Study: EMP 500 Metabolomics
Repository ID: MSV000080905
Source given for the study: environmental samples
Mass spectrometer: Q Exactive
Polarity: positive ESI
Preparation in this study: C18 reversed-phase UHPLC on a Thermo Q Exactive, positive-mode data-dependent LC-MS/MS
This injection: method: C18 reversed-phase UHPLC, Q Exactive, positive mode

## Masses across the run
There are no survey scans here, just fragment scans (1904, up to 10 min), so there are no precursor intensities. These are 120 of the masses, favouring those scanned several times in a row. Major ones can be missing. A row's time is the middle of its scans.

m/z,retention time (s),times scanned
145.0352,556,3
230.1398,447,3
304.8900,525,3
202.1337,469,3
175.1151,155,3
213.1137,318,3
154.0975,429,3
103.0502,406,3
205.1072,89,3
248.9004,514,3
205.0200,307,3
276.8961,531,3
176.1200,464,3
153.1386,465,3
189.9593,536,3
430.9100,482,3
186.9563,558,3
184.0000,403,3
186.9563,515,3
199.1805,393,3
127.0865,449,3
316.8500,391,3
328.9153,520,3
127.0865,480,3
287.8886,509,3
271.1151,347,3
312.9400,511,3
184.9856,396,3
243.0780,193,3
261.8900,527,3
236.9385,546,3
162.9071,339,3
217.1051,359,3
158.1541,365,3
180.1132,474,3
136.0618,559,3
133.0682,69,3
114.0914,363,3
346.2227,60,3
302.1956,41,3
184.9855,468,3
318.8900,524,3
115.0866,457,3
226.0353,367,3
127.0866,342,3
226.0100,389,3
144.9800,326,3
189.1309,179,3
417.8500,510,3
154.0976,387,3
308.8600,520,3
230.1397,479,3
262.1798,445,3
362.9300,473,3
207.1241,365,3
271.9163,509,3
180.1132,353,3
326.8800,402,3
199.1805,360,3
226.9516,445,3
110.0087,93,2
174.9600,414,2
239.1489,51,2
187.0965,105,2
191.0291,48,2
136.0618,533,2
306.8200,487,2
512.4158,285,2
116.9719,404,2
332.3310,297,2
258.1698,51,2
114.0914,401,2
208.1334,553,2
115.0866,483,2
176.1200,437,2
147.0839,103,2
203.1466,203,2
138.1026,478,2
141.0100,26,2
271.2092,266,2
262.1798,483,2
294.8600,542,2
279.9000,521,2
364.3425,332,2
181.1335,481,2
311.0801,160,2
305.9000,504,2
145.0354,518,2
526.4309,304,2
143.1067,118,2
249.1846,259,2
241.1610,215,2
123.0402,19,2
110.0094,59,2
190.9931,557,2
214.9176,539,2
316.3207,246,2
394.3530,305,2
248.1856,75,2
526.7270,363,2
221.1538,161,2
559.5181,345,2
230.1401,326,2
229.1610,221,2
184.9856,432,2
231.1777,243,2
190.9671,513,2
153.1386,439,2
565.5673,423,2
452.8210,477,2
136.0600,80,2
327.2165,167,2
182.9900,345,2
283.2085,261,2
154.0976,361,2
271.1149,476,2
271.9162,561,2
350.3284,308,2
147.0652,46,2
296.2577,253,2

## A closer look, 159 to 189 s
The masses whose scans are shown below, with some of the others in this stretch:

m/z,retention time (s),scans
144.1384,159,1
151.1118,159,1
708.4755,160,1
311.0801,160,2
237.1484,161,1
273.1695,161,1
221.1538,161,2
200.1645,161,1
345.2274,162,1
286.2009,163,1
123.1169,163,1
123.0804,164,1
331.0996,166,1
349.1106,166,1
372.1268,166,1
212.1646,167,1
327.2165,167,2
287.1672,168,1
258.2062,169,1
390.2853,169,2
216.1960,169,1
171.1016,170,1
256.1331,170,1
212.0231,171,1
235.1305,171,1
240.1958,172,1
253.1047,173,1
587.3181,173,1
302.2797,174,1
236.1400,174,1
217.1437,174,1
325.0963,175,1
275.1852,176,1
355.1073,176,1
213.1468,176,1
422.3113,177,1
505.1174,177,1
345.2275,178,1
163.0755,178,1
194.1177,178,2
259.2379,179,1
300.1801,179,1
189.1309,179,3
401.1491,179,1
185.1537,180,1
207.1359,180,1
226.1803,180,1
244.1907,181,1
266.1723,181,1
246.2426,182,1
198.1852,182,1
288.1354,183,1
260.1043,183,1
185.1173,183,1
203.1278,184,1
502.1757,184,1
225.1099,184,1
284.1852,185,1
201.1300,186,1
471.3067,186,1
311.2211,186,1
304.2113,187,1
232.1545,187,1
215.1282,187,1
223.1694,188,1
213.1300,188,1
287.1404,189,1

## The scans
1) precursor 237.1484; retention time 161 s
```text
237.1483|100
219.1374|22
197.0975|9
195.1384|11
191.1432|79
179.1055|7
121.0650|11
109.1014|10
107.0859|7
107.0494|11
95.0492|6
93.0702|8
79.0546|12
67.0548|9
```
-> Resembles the [M+H-H2O]+ spectrum of 5-(6-Methyl-6-hydroxyheptyl)furan-2(5H)-one (CC(C)(O)CCCCCC1C=CC(=O)O1, m/z 195.1380); the precursor differs by +C2H2O. Ion formula C14H21O3+. The link is tentative.
Fragment ions: 67.0548 C5H7+; 79.0546 C6H7+; 93.0702 C7H9+; 95.0492 C6H7O+; 107.0494 C7H7O+; 107.0859 C8H11+; 109.1014 C8H13+; 121.0650 C8H9O+; 191.1432 C13H19O+ (loss of CH2O2); 195.1384 C12H19O2+ (loss of C2H2O); 219.1374 C14H19O2+ (loss of H2O); 237.1483 precursor

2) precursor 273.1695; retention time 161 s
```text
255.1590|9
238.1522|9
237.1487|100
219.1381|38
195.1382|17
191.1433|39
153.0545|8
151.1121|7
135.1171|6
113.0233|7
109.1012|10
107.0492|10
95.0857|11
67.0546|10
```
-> Ion C14H25O5+, likely [M+H]+ of C14H24O5; structure open. Estimated probability 0.90.
Fragment ions: 67.0546 C5H7+; 95.0857 C7H11+; 107.0492 C7H7O+; 109.1012 C8H13+; 113.0233 C5H5O3+; 135.1171 C10H15+; 151.1121 C10H15O+; 191.1433 C13H19O+; 195.1382 C12H19O2+ (loss of C2H6O3); 219.1381 C14H19O2+ (loss of 3 H2O); 237.1487 C14H21O3+ (loss of 2 H2O); 255.1590 C14H23O4+ (loss of H2O)

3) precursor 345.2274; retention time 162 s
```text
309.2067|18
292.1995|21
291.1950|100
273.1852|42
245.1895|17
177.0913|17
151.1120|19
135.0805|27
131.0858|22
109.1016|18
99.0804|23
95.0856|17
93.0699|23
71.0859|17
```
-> Ion C18H33O6+, likely [M+H]+ of C18H32O6; structure open. Estimated probability 0.96. Likely class: Fatty Acyls.
Fragment ions: 71.0859 C5H11+; 93.0699 C7H9+; 95.0856 C7H11+; 99.0804 C6H11O+; 109.1016 C8H13+; 131.0858 C10H11+; 135.0805 C9H11O+; 151.1120 C10H15O+; 177.0913 C11H13O2+; 245.1895 C17H25O+; 273.1852 C18H25O2+; 291.1950 C18H27O3+ (loss of 3 H2O); 309.2067 C18H29O4+ (loss of 2 H2O)

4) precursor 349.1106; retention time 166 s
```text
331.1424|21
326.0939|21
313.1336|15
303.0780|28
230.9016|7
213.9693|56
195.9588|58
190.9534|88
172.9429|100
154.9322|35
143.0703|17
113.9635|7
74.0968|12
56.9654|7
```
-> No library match. No confident formula. Mass differences fit HCl to 313.1336. Fragments with one fitting formula: 74.0968 C4H12N+.

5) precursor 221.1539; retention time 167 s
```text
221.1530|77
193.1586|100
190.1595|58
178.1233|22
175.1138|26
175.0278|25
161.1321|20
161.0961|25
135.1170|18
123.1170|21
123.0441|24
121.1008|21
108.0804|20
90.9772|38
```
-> Ion formula C14H21O2+; adduct and structure open. Estimated probability 0.98.
Fragment ions: 121.1008 C9H13+; 123.0441 C7H7O2+ (loss of C7H14); 123.1170 C9H15+ (loss of C5H6O2); 135.1170 C10H15+ (loss of C4H6O2); 161.0961 C11H13O+ (loss of C3H8O); 161.1321 C12H17+ (loss of C2H4O2); 193.1586 C13H21O+ (loss of CO); 221.1530 precursor

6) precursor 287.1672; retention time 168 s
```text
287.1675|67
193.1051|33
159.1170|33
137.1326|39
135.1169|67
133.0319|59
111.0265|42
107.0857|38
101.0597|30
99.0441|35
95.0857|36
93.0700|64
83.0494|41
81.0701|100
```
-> Ion formula probably C15H27O3S+. Estimated probability 0.68.
Fragment ions: 81.0701 C6H9+; 83.0494 C5H7O+; 93.0700 C7H9+; 95.0857 C7H11+; 99.0441 C5H7O2+; 101.0597 C5H9O2+; 107.0857 C8H11+; 111.0265 C6H7S+; 133.0319 C5H9O2S+; 135.1169 C10H15+; 137.1326 C10H17+; 159.1170 C12H15+; 193.1051 C12H17S+; 287.1675 precursor

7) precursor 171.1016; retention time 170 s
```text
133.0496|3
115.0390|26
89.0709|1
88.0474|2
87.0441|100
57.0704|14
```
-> Ion formula C9H15O3+; adduct and structure open. Estimated probability 0.99.
Fragment ions: 57.0704 C4H9+; 87.0441 C4H7O2+ (loss of C5H8O); 115.0390 C5H7O3+ (loss of C4H8)

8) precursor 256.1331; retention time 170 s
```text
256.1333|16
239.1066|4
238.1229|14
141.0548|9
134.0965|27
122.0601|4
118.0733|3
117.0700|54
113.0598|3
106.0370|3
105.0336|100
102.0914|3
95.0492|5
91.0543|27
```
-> [M+H]+ of N-Benzoyl-L-phenylalaninol (C16H17NO2); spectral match. c1ccccc1C(=O)NC(CO)Cc1ccccc1 Isomers are not excluded. (Benzenoids > Benzene and substituted derivatives).
Fragment ions: 91.0543 C7H7+ benzyl/tropylium; 95.0492 C6H7O+; 105.0336 C7H5O+ benzoyl; 117.0700 C9H9+; 122.0601 C7H8NO+; 134.0965 C9H12N+; 238.1229 C16H16NO+ (loss of H2O); 239.1066 C16H15O2+ (loss of NH3); 256.1333 precursor

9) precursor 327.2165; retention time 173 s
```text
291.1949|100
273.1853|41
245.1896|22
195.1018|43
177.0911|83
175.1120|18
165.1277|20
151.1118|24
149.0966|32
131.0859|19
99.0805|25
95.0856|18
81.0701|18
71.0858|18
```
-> Ion formula C18H31O5+; adduct and structure open. Estimated probability 1.00.
Fragment ions: 71.0858 C5H11+; 81.0701 C6H9+; 95.0856 C7H11+; 99.0805 C6H11O+; 131.0859 C10H11+; 149.0966 C10H13O+; 151.1118 C10H15O+; 165.1277 C11H17O+; 175.1120 C12H15O+; 177.0911 C11H13O2+; 195.1018 C11H15O3+; 245.1896 C17H25O+; 273.1853 C18H25O2+ (loss of 3 H2O); 291.1949 C18H27O3+ (loss of 2 H2O)

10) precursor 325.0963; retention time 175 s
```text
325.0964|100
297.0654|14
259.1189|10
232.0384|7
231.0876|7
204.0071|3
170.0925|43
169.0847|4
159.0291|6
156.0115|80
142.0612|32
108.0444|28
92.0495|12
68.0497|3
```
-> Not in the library, but it fragments like sulfacytine (CCn1ccc(NS(=O)(=O)c2ccc(N)cc2)nc1=O) offset by +30.0106 = +CH2O. Ion C13H17N4O4S+, neutral C13H16N4O4S. The scaffold is a hypothesis.
Fragment ions: 68.0497 C4H6N+; 92.0495 C6H6N+; 108.0444 C6H6NO+; 142.0612 C5H8N3O2+; 156.0115 C6H6NO2S+; 170.0925 C7H12N3O2+; 325.0964 precursor

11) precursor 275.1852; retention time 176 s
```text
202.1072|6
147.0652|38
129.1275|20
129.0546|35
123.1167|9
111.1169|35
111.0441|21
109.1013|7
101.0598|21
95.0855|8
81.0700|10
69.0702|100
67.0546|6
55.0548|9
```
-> Ion C14H27O5+, likely [M+H]+ of C14H26O5; structure open. A better scan would help confirm this. Estimated probability 0.85.
Fragment ions: 55.0548 C4H7+; 67.0546 C5H7+; 69.0702 C5H9+; 81.0700 C6H9+; 95.0855 C7H11+; 101.0598 C5H9O2+; 109.1013 C8H13+; 111.0441 C6H7O2+; 111.1169 C8H15+; 123.1167 C9H15+; 129.0546 C6H9O3+; 129.1275 C8H17O+; 147.0652 C6H11O4+
Candidates for C14H26O5 [M+H]+, with the chance of each: 0.11 CCCCCCC(O)C(O)C(O)C1CCCC(=O)O1 (in silico); 0.08 CCCCCC(O)C1CC(O)C(CCCC(=O)O)O1; 0.81 not listed

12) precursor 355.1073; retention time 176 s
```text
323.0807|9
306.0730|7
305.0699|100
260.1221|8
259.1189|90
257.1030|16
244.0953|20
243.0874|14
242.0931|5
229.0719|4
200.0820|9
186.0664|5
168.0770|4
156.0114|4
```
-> Ion C14H19N4O5S+, likely [M+H]+ of C14H18N4O5S; structure open. Estimated probability 0.97.
Fragment ions: 168.0770 C7H10N3O2+; 186.0664 C10H8N3O+; 200.0820 C11H10N3O+; 242.0931 C13H12N3O2+; 243.0874 C12H11N4O2+; 244.0953 C12H12N4O2+•; 257.1030 C13H13N4O2+; 259.1189 C13H15N4O2+ (loss of CH4O3S); 305.0699 C13H13N4O3S+; 323.0807 C13H15N4O4S+ (loss of CH4O)

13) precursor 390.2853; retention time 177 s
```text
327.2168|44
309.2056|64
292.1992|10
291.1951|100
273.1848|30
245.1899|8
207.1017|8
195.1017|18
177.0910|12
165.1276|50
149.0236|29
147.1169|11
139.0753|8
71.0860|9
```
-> Ion C20H40NO6+, likely [M+NH4]+ of C20H36O6; structure open. Estimated probability 0.85.
Fragment ions: 71.0860 C5H11+; 139.0753 C8H11O2+; 147.1169 C11H15+; 149.0236 C8H5O3+; 165.1276 C11H17O+; 177.0910 C11H13O2+; 195.1017 C11H15O3+; 207.1017 C12H15O3+; 245.1899 C17H25O+; 273.1848 C18H25O2+; 291.1951 C18H27O3+; 309.2056 C18H29O4+; 327.2168 C18H31O5+

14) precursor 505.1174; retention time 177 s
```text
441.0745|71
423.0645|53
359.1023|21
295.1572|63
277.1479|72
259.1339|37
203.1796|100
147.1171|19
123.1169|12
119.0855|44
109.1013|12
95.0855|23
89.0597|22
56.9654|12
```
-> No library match. No confident formula. Fragments with one fitting formula: 147.1171 C11H15+, 123.1169 C9H15+, 119.0855 C9H11+, 109.1013 C8H13+, 95.0855 C7H11+, 89.0597 C4H9O2+.

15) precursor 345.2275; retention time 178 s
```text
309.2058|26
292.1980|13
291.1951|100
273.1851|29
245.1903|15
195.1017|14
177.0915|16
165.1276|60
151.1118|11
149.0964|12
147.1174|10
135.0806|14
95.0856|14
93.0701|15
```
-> Ion C18H33O6+, likely [M+H]+ of C18H32O6; structure open. Estimated probability 0.96. Likely class: Fatty Acyls.
Fragment ions: 93.0701 C7H9+; 95.0856 C7H11+; 135.0806 C9H11O+; 147.1174 C11H15+; 149.0964 C10H13O+; 151.1118 C10H15O+; 165.1276 C11H17O+; 177.0915 C11H13O2+; 245.1903 C17H25O+; 273.1851 C18H25O2+; 291.1951 C18H27O3+ (loss of 3 H2O); 309.2058 C18H29O4+ (loss of 2 H2O)

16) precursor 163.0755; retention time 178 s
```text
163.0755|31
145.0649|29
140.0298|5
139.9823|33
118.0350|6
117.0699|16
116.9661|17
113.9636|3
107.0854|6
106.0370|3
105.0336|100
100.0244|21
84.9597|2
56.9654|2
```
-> Ion formula C10H11O2+; adduct and structure open. Estimated probability 1.00.
Fragment ions: 105.0336 C7H5O+ (loss of C3H6O); 107.0854 C8H11+ (loss of C2O2); 117.0699 C9H9+ (loss of CH2O2); 145.0649 C10H9O+ (loss of H2O); 163.0755 precursor
Candidates for C10H10O2 [M+H]+, with the chance of each: 0.48 Allyl benzoate, C=CCOC(=O)c1ccccc1; 0.17 Benzoylacetone, CC(=O)CC(=O)c1ccccc1; 0.35 not listed

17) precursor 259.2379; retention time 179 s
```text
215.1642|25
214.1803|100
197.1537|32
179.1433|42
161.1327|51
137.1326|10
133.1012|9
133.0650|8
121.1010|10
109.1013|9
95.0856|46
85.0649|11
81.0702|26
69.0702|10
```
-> Ion C14H31N2O2+, likely [M+H]+ of C14H30N2O2; structure open. A better scan would help confirm this. Estimated probability 0.75.
Fragment ions: 69.0702 C5H9+; 81.0702 C6H9+; 85.0649 C5H9O+; 95.0856 C7H11+; 109.1013 C8H13+; 121.1010 C9H13+; 133.1012 C10H13+; 137.1326 C10H17+; 214.1803 C12H24NO2+ (loss of C2H7N)

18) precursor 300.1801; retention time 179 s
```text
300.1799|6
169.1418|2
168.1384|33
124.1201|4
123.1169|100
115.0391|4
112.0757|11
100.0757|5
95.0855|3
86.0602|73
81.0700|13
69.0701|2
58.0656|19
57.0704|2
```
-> Ion formula C15H26NO5+; adduct and structure open. Estimated probability 1.00.
Fragment ions: 58.0656 C3H8N+; 81.0700 C6H9+; 86.0602 C4H8NO+; 100.0757 C5H10NO+; 112.0757 C6H10NO+; 123.1169 C9H15+; 168.1384 C10H18NO+; 300.1799 precursor

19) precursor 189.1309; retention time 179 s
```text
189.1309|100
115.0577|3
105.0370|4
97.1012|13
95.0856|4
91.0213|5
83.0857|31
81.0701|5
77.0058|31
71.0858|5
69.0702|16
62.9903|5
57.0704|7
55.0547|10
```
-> Ion C10H21OS+, likely [M+H]+ of C10H20OS; structure open. Estimated probability 0.91.
Fragment ions: 55.0547 C4H7+; 57.0704 C4H9+; 62.9903 CH3OS+; 69.0702 C5H9+; 71.0858 C5H11+; 77.0058 C2H5OS+; 81.0701 C6H9+; 83.0857 C6H11+; 91.0213 C3H7OS+ (loss of C7H14); 95.0856 C7H11+; 97.1012 C7H13+ (loss of C3H8OS); 105.0370 C4H9OS+ (loss of C6H12); 115.0577 C6H11S+ (loss of C4H10O); 189.1309 precursor

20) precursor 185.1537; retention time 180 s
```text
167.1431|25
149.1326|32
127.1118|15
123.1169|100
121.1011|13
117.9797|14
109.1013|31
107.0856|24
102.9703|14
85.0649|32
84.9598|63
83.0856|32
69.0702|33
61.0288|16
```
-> Ion C11H21O2+, likely [M+H]+ of C11H20O2; structure open. Estimated probability 0.94.
Fragment ions: 61.0288 C2H5O2+; 69.0702 C5H9+; 83.0856 C6H11+; 85.0649 C5H9O+; 107.0856 C8H11+; 109.1013 C8H13+ (loss of C3H8O2); 121.1011 C9H13+; 123.1169 C9H15+ (loss of C2H6O2); 127.1118 C8H15O+ (loss of C3H6O); 149.1326 C11H17+ (loss of 2 H2O); 167.1431 C11H19O+ (loss of H2O)
Candidates for C11H20O2 [M+H]+, with the chance of each: 0.10 undecane-2,9-dione, CCC(=O)CCCCCCC(C)=O; 0.04 CCC(=O)C1(C)CC(O)CC1(C)C; 0.86 not listed

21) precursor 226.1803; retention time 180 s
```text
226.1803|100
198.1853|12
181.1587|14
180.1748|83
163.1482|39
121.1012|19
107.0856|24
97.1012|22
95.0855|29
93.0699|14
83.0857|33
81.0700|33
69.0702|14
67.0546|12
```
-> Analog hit: FA 13:1;O2 | [M+H-H2O]+ | delta -0.9840 | +HN -O. Ion formula C13H24NO2+. Suggests O replaced by NH (such as acid to amide). Treat the relationship as a lead only.
Fragment ions: 67.0546 C5H7+; 69.0702 C5H9+; 81.0700 C6H9+; 83.0857 C6H11+; 93.0699 C7H9+; 95.0855 C7H11+; 97.1012 C7H13+; 107.0856 C8H11+; 121.1012 C9H13+; 163.1482 C12H19+ (loss of CH5NO2); 180.1748 C12H22N+ (loss of CH2O2); 181.1587 C12H21O+ (loss of CH3NO); 226.1803 precursor

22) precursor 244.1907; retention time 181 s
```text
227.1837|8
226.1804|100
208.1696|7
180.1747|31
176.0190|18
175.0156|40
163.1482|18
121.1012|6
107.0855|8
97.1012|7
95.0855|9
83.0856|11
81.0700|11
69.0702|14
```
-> Ion C13H26NO3+, likely [M+H]+ of C13H25NO3; structure open. Estimated probability 0.96. Likely class: Fatty Acyls.
Fragment ions: 69.0702 C5H9+; 81.0700 C6H9+; 83.0856 C6H11+; 95.0855 C7H11+; 97.1012 C7H13+; 107.0855 C8H11+; 121.1012 C9H13+; 163.1482 C12H19+; 180.1747 C12H22N+ (loss of CH2O2 + H2O); 208.1696 C13H22NO+ (loss of 2 H2O); 226.1804 C13H24NO2+ (loss of H2O)
Candidates for C13H25NO3 [M+H]+, with the chance of each: 0.21 13-amino-13-oxotridecanoic acid, NC(=O)CCCCCCCCCCCC(=O)O (in silico); 0.79 not listed

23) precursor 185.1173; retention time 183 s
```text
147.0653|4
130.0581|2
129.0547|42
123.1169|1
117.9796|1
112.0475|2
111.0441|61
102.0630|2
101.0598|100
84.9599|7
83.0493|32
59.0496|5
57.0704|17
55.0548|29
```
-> Ion formula C10H17O3+; adduct and structure open. Estimated probability 1.00. Likely class: Fatty Acyls.
Fragment ions: 55.0548 C4H7+; 57.0704 C4H9+; 59.0496 C3H7O+; 83.0493 C5H7O+; 101.0598 C5H9O2+ (loss of C5H8O); 111.0441 C6H7O2+ (loss of C4H10O); 129.0547 C6H9O3+ (loss of C4H8)

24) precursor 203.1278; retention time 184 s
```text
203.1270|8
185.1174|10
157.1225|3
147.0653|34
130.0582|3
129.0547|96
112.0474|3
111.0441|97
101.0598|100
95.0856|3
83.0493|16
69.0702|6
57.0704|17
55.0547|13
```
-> Ion formula C10H19O4+; adduct and structure open. Estimated probability 1.00. Likely class: Fatty Acyls.
Fragment ions: 55.0547 C4H7+; 57.0704 C4H9+; 69.0702 C5H9+; 83.0493 C5H7O+; 101.0598 C5H9O2+; 111.0441 C6H7O2+; 129.0547 C6H9O3+ (loss of C4H10O); 147.0653 C6H11O4+ (loss of C4H8); 185.1174 C10H17O3+ (loss of H2O); 203.1270 precursor

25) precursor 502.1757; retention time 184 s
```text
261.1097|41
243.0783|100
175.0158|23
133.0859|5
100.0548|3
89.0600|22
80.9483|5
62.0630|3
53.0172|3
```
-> Ion C22H34NO8P2+, likely [2M+NH4]+ of C11H15O4P; structure open. Another ion of the same compound would help confirm this. Estimated probability 0.72.
Fragment ions: 89.0600 C4H9O2+; 133.0859 C6H13O3+; 175.0158 C6H8O4P+; 243.0783 C11H16O4P+

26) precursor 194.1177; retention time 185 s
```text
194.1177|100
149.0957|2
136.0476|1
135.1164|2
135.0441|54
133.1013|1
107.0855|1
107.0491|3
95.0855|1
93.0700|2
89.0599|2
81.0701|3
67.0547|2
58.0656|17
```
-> Ion formula C11H16NO2+; adduct and structure open. Estimated probability 1.00.
Fragment ions: 58.0656 C3H8N+; 81.0701 C6H9+; 107.0491 C7H7O+ (loss of C4H9NO); 135.0441 C8H7O2+ (loss of C3H9N); 194.1177 precursor

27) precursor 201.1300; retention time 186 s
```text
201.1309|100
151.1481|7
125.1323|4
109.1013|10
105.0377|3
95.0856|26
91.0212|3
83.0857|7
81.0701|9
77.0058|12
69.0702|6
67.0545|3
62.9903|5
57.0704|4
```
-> Ion formula C11H21OS+; adduct and structure open. Estimated probability 0.99.
Fragment ions: 57.0704 C4H9+; 62.9903 CH3OS+; 67.0545 C5H7+; 69.0702 C5H9+; 77.0058 C2H5OS+; 81.0701 C6H9+; 83.0857 C6H11+; 91.0212 C3H7OS+; 95.0856 C7H11+; 105.0377 C4H9OS+ (loss of C7H12); 109.1013 C8H13+ (loss of C3H8OS); 125.1323 C9H17+ (loss of C2H4OS); 151.1481 C11H19+ (loss of H2OS); 201.1309 precursor

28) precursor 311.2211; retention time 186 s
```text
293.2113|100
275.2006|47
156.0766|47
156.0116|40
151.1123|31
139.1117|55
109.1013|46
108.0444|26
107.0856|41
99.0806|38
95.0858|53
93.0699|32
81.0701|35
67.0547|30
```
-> Ion formula C18H31O4+; adduct and structure open. Estimated probability 1.00.
Fragment ions: 67.0547 C5H7+; 81.0701 C6H9+; 93.0699 C7H9+; 95.0858 C7H11+; 99.0806 C6H11O+; 107.0856 C8H11+; 109.1013 C8H13+; 139.1117 C9H15O+; 151.1123 C10H15O+; 275.2006 C18H27O2+ (loss of 2 H2O); 293.2113 C18H29O3+ (loss of H2O)

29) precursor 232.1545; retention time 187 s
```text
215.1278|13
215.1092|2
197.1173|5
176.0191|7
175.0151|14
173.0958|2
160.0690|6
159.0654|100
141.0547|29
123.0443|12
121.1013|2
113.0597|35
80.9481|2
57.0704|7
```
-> Ion formula C11H22NO4+; adduct and structure open. Estimated probability 0.99.
Fragment ions: 57.0704 C4H9+; 113.0597 C6H9O2+; 123.0443 C7H7O2+; 159.0654 C7H11O4+ (loss of C4H11N); 197.1173 C11H17O3+ (loss of H2O + NH3); 215.1278 C11H19O4+ (loss of NH3)

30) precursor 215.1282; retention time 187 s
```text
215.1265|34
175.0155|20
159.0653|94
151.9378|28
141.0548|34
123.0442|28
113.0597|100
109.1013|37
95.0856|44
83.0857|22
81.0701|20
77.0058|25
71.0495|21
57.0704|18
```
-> Ion C11H19O4+, likely [M+H]+ of C11H18O4; structure open. Estimated probability 0.94.
Fragment ions: 57.0704 C4H9+; 71.0495 C4H7O+; 81.0701 C6H9+; 83.0857 C6H11+; 95.0856 C7H11+; 109.1013 C8H13+; 113.0597 C6H9O2+; 141.0548 C7H9O3+ (loss of C4H10O); 159.0653 C7H11O4+ (loss of C4H8); 215.1265 precursor

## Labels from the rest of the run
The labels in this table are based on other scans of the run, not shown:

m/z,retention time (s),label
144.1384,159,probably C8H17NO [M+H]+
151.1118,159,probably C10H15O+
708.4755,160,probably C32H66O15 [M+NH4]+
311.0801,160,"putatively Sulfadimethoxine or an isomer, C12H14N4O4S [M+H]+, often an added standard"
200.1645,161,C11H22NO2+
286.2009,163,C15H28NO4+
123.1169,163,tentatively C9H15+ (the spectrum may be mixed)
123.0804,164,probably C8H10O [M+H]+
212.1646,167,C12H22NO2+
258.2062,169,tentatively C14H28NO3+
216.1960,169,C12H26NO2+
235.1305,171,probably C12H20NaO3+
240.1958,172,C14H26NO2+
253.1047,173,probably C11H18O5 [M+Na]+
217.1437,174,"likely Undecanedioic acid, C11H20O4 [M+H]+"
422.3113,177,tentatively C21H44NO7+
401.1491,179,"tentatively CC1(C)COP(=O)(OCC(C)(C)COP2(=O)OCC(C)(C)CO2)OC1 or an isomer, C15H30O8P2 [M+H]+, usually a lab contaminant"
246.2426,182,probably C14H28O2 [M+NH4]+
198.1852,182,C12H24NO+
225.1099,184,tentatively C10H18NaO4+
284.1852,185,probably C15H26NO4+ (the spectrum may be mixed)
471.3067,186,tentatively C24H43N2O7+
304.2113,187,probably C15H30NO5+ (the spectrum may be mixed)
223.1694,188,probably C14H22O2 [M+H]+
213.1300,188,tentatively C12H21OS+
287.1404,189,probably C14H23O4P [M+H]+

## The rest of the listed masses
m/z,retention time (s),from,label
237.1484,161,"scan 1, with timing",probably [M+H-2H2O]+ of the molecule that gives 273.1695 (C14H24O5)
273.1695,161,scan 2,probably C14H24O5 [M+H]+
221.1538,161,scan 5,C14H21O2+
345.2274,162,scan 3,probably C18H32O6 [M+H]+
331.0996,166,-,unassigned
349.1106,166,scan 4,unassigned
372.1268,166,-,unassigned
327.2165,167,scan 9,C18H31O5+
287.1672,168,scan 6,tentatively C15H27O3S+
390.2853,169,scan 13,probably C20H36O6 [M+NH4]+
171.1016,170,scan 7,C9H15O3+
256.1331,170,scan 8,"putatively N-Benzoyl-L-phenylalaninol, C16H17NO2 [M+H]+"
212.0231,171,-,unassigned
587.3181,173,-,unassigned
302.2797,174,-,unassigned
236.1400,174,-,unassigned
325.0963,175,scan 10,C13H17N4O4S+
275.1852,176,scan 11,probably C14H26O5 [M+H]+
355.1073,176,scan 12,probably C14H18N4O5S [M+H]+
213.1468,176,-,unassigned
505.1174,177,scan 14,unassigned
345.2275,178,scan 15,probably C18H32O6 [M+H]+
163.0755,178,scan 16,C10H11O2+
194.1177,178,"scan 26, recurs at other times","C11H16NO2+ (perhaps background, or a peak's tail)"
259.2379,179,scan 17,probably C14H30N2O2 [M+H]+
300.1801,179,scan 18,C15H26NO5+
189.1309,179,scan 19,probably C10H20OS [M+H]+
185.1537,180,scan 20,probably C11H20O2 [M+H]+
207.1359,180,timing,probably [M+Na]+ of the molecule that gives 185.1537 (C11H20O2)
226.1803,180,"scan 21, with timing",probably [M+H-H2O]+ of the molecule that gives 244.1907 (C13H25NO3)
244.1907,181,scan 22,probably C13H25NO3 [M+H]+
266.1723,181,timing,probably [M+Na]+ of the molecule that gives 244.1907 (C13H25NO3)
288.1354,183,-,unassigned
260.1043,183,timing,probably [M+NH4]+ of the molecule that gives 502.1757 (C11H15O4P)
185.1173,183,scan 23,C10H17O3+
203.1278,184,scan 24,C10H19O4+
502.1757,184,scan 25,probably C11H15O4P [2M+NH4]+
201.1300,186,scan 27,C11H21OS+
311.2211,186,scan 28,C18H31O4+
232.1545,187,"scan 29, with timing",probably [M+NH4]+ of the molecule that gives 215.1282 (C11H18O4)
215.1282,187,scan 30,probably C11H18O4 [M+H]+

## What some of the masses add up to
- At 161 s, 2 masses probably come from one molecule, C14H24O5: 273.1695 [M+H]+ and 237.1484 [M+H-2H2O]+.
- At 180 s, 2 masses probably come from one molecule, C11H20O2: 185.1537 [M+H]+ and 207.1359 [M+Na]+.
- At 181 s, 3 masses probably come from one molecule, C13H25NO3: 244.1907 [M+H]+, 266.1723 [M+Na]+ and 226.1803 [M+H-H2O]+.
- At 184 s, 2 masses probably come from one molecule, C11H15O4P: 502.1757 [2M+NH4]+ and 260.1043 [M+NH4]+.
- At 187 s, 2 masses probably come from one molecule, C11H18O4: 215.1282 [M+H]+ and 232.1545 [M+NH4]+.